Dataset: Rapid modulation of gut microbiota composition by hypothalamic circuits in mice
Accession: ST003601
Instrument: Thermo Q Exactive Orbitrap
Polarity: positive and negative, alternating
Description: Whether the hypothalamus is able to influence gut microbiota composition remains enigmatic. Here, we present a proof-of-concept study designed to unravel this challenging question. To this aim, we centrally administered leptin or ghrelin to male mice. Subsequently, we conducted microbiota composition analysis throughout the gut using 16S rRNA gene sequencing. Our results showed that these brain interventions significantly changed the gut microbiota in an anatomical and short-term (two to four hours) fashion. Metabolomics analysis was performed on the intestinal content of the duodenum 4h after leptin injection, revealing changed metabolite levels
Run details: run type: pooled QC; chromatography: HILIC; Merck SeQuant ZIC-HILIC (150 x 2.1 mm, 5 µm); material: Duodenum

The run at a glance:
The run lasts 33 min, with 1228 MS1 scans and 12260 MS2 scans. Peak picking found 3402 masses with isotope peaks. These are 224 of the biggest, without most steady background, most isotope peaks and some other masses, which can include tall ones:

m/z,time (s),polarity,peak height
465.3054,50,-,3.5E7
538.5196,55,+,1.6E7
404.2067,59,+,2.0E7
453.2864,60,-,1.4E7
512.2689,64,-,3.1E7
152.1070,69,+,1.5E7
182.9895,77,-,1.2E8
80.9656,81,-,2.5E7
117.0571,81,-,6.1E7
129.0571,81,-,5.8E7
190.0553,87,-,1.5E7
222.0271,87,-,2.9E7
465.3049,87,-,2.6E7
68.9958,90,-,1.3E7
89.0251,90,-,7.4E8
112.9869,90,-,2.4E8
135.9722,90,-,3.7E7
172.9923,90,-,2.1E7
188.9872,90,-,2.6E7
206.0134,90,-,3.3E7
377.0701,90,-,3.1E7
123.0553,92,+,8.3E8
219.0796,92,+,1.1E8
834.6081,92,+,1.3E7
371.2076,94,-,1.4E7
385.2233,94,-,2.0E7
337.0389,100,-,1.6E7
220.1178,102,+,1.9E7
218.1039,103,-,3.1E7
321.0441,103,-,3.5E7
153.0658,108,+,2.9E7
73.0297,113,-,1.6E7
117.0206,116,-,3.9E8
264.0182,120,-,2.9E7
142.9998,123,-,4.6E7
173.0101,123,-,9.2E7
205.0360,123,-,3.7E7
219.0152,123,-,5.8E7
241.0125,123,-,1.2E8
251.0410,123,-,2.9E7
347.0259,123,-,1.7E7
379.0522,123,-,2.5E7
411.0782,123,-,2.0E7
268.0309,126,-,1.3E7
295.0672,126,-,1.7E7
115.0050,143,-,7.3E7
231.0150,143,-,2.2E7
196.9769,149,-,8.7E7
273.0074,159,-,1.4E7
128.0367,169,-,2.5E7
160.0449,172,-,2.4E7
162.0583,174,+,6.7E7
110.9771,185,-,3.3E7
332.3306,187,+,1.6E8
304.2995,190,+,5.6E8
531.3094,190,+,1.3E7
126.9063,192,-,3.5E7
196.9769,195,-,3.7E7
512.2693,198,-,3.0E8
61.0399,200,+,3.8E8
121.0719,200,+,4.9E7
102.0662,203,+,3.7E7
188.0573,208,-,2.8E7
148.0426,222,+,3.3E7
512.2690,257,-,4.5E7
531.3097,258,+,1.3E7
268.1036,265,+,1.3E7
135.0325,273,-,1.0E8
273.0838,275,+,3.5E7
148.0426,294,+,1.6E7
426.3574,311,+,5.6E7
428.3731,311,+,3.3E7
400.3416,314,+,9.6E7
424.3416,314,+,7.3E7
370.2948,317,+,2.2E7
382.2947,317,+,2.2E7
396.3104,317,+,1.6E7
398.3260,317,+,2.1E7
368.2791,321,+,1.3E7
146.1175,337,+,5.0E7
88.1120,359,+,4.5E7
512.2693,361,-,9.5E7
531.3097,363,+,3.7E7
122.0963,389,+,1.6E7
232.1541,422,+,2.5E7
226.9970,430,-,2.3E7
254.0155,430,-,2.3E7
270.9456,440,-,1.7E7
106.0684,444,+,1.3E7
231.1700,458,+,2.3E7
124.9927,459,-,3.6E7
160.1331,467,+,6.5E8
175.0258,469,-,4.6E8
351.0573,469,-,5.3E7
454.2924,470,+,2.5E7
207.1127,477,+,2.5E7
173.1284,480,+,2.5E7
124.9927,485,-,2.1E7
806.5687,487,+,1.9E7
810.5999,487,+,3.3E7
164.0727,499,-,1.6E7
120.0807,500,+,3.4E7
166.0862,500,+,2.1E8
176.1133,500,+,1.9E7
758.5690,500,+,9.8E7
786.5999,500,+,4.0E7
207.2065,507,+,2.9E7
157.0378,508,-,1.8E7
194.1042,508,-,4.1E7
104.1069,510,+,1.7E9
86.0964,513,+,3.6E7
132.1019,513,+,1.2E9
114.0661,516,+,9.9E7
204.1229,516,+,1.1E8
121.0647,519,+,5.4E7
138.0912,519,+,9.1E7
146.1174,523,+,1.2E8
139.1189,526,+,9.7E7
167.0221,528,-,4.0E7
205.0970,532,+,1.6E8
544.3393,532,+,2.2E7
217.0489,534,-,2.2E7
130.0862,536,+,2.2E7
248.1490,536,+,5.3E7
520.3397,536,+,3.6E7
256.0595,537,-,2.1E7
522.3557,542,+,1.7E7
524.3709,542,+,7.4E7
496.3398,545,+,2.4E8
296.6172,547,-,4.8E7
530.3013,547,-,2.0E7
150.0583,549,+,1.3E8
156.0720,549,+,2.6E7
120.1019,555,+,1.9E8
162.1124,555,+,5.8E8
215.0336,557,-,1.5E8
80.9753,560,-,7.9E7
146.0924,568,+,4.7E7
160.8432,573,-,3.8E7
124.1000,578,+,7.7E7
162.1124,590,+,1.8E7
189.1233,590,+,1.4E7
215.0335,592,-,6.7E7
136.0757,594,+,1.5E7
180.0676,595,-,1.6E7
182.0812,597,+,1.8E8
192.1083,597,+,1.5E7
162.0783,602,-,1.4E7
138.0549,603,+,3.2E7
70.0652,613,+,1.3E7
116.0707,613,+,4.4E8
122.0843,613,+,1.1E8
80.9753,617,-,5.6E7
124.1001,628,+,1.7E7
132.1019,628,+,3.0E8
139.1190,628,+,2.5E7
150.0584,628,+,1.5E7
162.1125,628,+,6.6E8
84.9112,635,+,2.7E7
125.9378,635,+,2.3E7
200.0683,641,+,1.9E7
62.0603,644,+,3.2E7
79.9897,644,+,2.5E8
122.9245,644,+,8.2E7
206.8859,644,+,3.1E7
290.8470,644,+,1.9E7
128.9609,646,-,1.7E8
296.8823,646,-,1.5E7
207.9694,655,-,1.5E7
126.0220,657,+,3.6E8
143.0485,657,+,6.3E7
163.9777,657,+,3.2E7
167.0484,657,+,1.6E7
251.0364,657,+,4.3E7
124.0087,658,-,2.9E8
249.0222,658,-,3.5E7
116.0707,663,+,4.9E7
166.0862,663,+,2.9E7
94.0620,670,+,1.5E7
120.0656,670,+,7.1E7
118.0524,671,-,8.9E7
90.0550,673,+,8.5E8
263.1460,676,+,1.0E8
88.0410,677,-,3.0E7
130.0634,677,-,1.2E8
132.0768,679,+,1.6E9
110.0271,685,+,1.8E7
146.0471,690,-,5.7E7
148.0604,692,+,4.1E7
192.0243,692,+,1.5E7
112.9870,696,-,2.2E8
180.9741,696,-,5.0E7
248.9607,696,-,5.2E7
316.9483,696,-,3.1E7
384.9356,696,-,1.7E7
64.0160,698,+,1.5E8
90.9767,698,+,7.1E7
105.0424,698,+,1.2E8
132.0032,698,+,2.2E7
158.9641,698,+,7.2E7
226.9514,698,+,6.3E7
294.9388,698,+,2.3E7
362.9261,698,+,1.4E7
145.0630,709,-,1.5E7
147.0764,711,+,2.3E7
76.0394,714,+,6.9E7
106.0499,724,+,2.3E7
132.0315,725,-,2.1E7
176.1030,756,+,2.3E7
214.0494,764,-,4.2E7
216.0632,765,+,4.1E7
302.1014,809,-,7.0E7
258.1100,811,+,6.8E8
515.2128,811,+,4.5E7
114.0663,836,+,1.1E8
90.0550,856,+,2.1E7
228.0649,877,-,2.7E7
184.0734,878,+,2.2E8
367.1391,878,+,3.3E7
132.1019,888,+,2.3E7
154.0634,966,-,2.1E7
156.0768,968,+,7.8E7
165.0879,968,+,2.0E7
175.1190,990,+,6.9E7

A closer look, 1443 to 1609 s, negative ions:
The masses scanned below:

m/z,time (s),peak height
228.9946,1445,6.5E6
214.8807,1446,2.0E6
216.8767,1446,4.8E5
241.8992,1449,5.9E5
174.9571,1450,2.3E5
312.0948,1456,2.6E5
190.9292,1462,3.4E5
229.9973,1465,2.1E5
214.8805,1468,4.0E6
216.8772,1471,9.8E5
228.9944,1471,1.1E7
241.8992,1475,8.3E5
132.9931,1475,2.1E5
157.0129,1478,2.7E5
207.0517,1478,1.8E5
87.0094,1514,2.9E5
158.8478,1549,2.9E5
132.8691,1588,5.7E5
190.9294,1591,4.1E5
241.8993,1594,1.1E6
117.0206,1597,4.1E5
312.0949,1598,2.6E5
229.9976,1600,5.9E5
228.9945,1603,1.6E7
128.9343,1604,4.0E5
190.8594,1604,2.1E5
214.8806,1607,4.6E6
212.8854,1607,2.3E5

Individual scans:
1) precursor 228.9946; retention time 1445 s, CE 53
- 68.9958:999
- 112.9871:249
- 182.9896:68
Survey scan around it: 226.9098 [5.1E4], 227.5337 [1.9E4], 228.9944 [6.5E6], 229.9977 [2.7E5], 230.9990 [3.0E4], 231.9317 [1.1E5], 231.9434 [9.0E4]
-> Best ion formula, uncertain: C4H3F6O4-. Confidence 0.84.
Peaks:
- 68.9958 = CF3- (loss of C3H3F3O4)
- 182.9896 = C3HF6O2- (loss of CH2O2)

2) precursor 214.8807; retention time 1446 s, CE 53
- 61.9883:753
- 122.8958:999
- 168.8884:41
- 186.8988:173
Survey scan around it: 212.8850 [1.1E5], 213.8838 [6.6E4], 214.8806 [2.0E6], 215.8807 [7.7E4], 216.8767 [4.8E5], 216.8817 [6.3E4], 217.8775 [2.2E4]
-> Likely inorganic or metal-containing ion. Confidence 0.80.

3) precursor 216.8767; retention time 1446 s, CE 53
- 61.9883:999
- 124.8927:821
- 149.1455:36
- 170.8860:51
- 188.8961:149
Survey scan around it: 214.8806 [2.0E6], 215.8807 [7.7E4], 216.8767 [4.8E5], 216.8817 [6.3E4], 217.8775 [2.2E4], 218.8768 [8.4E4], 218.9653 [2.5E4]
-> Likely inorganic or metal-containing ion. Confidence 0.80.

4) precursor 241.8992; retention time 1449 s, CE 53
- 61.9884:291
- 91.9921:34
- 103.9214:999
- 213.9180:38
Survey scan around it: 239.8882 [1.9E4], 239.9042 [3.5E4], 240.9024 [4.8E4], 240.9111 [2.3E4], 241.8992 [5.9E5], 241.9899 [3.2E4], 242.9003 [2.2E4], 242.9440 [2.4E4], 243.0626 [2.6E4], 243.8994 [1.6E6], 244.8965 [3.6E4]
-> Likely inorganic or metal-containing ion. Confidence 0.80.

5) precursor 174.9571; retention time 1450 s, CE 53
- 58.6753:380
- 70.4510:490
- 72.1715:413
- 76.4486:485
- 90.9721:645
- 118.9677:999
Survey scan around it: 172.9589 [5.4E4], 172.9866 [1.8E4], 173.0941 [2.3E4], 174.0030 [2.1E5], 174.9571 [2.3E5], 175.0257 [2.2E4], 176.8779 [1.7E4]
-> Likely inorganic or metal-containing ion. This scan alone may not settle the call. Confidence 0.78.

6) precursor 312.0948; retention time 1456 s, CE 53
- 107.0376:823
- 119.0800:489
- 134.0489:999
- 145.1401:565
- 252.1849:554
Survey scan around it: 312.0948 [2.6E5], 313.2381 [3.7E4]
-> Best ion formula, uncertain: C11H14N5O6-. Confidence 0.52.
Peaks:
- 107.0376 = C6H5NO-•
- 134.0489 = C7H6N2O-•

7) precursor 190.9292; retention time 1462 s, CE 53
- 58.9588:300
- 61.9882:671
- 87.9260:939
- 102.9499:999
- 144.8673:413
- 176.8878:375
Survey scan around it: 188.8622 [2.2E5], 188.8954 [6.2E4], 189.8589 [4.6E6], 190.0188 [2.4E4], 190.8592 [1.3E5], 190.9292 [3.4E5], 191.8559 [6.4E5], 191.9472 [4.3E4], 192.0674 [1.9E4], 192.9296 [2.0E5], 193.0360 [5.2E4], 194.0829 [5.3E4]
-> Likely inorganic or metal-containing ion. Confidence 0.80.

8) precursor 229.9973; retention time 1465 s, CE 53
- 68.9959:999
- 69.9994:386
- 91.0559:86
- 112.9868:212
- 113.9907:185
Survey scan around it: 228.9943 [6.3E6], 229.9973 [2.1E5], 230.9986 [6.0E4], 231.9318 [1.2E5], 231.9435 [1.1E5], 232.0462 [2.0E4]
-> Best ion formula, uncertain: C4H3F6O4-. What was isolated is the M+1 isotope of that ion. Confidence 0.82.

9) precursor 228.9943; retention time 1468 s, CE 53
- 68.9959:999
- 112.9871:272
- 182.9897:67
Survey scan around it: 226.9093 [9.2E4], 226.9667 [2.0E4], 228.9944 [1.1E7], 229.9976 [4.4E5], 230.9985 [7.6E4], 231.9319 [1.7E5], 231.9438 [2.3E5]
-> Best ion formula, uncertain: C4H3F6O4-. Confidence 0.84.
Peaks:
- 68.9959 = CF3- (loss of C3H3F3O4)
- 182.9897 = C3HF6O2- (loss of CH2O2)

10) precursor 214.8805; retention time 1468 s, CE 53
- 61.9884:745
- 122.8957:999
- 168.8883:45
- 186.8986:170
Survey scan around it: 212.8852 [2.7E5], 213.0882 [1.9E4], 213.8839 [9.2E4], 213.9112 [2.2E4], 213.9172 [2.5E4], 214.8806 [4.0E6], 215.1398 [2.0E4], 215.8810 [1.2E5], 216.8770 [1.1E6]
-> Likely inorganic or metal-containing ion. This scan alone may not settle the call. Confidence 0.77.

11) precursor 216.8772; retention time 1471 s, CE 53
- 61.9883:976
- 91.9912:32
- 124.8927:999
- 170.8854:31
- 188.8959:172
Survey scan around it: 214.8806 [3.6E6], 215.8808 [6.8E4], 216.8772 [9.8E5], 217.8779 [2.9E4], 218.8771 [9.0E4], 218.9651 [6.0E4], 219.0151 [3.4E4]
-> Likely inorganic or metal-containing ion. Confidence 0.80.

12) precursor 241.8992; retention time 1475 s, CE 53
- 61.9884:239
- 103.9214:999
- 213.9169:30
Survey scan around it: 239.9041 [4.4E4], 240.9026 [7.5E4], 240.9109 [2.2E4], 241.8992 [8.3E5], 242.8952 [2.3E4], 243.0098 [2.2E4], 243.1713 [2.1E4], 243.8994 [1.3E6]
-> Likely inorganic or metal-containing ion. Confidence 0.80.

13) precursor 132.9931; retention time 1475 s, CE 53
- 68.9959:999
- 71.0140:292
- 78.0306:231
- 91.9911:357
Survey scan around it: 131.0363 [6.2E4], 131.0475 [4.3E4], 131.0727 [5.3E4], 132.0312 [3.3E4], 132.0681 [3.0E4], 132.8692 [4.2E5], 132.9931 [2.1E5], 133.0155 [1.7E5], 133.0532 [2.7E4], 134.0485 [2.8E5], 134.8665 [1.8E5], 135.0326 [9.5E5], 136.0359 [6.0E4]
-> Best ion formula, uncertain: C7HO3-. The spectrum may be mixed.

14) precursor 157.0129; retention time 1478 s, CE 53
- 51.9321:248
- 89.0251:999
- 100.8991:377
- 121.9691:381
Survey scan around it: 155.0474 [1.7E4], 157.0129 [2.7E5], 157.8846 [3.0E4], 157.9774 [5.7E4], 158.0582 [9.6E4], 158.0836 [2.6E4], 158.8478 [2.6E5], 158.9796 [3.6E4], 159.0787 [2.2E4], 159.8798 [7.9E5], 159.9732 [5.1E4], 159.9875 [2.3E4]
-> Likely inorganic or metal-containing ion. Confidence 0.65.

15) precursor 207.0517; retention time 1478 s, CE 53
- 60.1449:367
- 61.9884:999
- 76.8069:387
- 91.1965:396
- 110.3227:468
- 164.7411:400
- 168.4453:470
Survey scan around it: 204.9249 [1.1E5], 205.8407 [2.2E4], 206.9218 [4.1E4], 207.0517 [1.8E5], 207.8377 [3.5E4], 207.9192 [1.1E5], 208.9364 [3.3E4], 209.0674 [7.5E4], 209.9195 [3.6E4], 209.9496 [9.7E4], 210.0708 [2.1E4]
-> Best ion formula, uncertain: C7H11O7-. This scan alone may not settle the call. Some main peaks are unassigned, so the spectrum may be mixed.

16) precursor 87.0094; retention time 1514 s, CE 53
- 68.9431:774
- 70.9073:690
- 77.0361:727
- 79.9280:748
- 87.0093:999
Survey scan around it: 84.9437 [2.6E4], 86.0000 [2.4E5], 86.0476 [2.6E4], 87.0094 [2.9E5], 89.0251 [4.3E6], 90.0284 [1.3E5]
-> Likely inorganic or metal-containing ion. Confidence 0.65.

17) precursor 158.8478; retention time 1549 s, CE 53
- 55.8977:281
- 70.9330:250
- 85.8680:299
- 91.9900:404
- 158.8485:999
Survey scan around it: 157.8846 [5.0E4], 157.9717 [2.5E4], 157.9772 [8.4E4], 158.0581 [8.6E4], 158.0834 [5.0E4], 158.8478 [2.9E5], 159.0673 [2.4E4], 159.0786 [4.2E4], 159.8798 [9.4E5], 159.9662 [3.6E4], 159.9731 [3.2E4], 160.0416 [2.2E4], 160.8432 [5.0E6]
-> Likely inorganic or metal-containing ion. Confidence 0.65.

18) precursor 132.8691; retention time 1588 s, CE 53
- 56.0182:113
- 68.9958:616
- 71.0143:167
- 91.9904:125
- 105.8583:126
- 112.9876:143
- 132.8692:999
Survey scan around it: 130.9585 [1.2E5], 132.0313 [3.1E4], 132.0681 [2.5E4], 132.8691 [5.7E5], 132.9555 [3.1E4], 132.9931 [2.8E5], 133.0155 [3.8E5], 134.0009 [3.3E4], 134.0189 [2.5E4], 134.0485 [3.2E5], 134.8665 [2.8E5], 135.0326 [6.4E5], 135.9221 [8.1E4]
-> Unknown. The spectrum may be mixed.

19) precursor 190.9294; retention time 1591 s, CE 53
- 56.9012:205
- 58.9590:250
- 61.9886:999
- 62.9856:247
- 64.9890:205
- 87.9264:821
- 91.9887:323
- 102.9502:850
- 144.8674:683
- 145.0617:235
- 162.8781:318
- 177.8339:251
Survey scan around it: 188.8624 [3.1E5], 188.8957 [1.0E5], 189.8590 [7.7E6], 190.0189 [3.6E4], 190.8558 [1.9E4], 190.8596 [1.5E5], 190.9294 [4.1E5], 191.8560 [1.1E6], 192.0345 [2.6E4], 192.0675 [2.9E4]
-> Likely inorganic or metal-containing ion. Confidence 0.80.

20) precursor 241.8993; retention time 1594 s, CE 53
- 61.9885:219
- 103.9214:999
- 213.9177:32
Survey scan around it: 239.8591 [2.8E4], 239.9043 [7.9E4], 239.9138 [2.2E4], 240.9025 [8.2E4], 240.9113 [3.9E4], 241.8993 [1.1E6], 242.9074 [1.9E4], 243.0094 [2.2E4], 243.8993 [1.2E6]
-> Likely inorganic or metal-containing ion. Confidence 0.80.

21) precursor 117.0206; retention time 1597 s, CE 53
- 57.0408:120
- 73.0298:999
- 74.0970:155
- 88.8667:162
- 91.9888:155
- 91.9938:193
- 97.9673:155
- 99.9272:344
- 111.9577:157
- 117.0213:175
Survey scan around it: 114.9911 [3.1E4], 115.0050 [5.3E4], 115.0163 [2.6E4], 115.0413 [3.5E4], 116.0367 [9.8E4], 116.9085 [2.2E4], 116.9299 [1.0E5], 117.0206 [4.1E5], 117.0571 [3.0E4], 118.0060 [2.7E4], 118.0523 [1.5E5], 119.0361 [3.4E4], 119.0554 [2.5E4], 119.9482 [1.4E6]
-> Neutral losses: CO2 to 73.0298. Small ions: 73.0298 C3H5O2-.

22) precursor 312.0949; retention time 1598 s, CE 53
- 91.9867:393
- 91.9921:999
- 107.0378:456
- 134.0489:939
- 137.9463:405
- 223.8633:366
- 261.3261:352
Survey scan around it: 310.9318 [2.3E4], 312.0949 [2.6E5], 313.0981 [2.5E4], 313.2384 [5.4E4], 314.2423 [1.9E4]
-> Best ion formula, uncertain: C11H14N5O6-. Some main peaks are unassigned, so the spectrum may be mixed.

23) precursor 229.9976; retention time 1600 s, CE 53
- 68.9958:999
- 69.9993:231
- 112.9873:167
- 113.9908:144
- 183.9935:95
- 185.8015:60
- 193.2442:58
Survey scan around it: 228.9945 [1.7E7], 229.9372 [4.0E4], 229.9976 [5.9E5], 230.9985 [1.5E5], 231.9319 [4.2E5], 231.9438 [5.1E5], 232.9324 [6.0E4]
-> Best ion formula, uncertain: C4H3F6O4-. What was isolated is the M+1 isotope of that ion. Confidence 0.81.

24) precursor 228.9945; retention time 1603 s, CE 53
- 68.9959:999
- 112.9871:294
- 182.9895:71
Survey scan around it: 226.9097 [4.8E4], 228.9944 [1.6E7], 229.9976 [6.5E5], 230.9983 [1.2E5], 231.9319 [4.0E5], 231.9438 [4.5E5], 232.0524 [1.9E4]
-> Best ion formula, uncertain: C4H3F6O4-. Confidence 0.84.
Peaks:
- 68.9959 = CF3- (loss of C3H3F3O4)
- 182.9895 = C3HF6O2- (loss of CH2O2)

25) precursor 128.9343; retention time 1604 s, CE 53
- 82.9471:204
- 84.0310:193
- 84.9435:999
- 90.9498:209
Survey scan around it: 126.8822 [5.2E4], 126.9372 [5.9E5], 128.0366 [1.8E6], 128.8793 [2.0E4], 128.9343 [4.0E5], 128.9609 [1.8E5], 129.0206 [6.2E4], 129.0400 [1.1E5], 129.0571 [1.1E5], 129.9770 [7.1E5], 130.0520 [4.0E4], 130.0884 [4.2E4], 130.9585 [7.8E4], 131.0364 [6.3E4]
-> Likely inorganic or metal-containing ion. Confidence 0.65. The spectrum may be mixed.

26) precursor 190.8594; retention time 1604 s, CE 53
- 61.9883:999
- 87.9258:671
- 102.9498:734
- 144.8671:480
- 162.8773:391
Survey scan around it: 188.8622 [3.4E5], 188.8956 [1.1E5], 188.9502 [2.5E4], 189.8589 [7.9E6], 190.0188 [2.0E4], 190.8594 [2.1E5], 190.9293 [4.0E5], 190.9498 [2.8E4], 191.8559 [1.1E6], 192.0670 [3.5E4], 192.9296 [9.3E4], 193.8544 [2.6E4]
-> Likely inorganic or metal-containing ion. Confidence 0.80. The spectrum may be mixed.

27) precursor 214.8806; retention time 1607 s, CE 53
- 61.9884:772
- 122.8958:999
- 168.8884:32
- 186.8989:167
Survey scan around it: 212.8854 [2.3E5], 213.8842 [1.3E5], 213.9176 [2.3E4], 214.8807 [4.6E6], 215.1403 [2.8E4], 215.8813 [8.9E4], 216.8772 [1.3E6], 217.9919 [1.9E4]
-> Likely inorganic or metal-containing ion. Confidence 0.80.

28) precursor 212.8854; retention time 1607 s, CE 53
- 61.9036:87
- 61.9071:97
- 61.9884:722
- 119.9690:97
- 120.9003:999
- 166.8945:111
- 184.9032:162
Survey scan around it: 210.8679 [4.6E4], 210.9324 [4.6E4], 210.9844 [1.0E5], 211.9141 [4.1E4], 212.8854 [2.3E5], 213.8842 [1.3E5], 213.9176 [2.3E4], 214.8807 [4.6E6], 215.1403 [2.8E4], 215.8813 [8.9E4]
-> Likely inorganic or metal-containing ion. Confidence 0.80.

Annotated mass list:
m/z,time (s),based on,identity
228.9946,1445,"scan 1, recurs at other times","tentatively C4H3F6O4- (perhaps background, or a peak's tail)"
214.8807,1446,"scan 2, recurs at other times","probably an inorganic or metal-containing ion (perhaps background, or a peak's tail)"
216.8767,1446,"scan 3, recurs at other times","probably an inorganic or metal-containing ion (perhaps background, or a peak's tail)"
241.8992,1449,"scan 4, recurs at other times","probably an inorganic or metal-containing ion (perhaps background, or a peak's tail)"
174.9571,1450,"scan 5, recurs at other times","probably an inorganic or metal-containing ion (perhaps background, or a peak's tail)"
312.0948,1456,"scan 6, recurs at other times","tentatively C11H14N5O6- (perhaps background, or a peak's tail)"
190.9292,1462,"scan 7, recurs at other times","probably an inorganic or metal-containing ion (perhaps background, or a peak's tail)"
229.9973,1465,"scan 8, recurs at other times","perhaps an isotope peak of C4H3F6O4- (perhaps background, or a peak's tail)"
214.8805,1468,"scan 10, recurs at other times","probably an inorganic or metal-containing ion (perhaps background, or a peak's tail)"
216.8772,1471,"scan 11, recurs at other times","probably an inorganic or metal-containing ion (perhaps background, or a peak's tail)"
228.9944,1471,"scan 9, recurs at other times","tentatively C4H3F6O4- (perhaps background, or a peak's tail)"
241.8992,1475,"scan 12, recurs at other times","probably an inorganic or metal-containing ion (perhaps background, or a peak's tail)"
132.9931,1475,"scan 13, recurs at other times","tentatively C7HO3- (the spectrum may be mixed) (perhaps background, or a peak's tail)"
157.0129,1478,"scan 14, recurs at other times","probably an inorganic or metal-containing ion (perhaps background, or a peak's tail)"
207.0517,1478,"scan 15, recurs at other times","tentatively C7H11O7- (the spectrum may be mixed) (perhaps background, or a peak's tail)"
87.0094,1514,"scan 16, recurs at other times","probably an inorganic or metal-containing ion (perhaps background, or a peak's tail)"
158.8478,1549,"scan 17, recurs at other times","probably an inorganic or metal-containing ion (perhaps background, or a peak's tail)"
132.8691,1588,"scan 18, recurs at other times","unassigned (perhaps background, or a peak's tail)"
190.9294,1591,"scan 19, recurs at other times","probably an inorganic or metal-containing ion (perhaps background, or a peak's tail)"
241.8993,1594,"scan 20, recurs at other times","probably an inorganic or metal-containing ion (perhaps background, or a peak's tail)"
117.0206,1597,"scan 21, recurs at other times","unassigned (perhaps background, or a peak's tail)"
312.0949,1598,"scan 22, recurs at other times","tentatively C11H14N5O6- (the spectrum may be mixed) (perhaps background, or a peak's tail)"
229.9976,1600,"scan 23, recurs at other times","perhaps an isotope peak of C4H3F6O4- (perhaps background, or a peak's tail)"
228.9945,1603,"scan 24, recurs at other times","tentatively C4H3F6O4- (perhaps background, or a peak's tail)"
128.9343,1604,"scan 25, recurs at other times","probably an inorganic or metal-containing ion (perhaps background, or a peak's tail)"
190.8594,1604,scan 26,probably an inorganic or metal-containing ion
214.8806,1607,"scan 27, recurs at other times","probably an inorganic or metal-containing ion (perhaps background, or a peak's tail)"
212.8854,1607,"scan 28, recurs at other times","probably an inorganic or metal-containing ion (perhaps background, or a peak's tail)"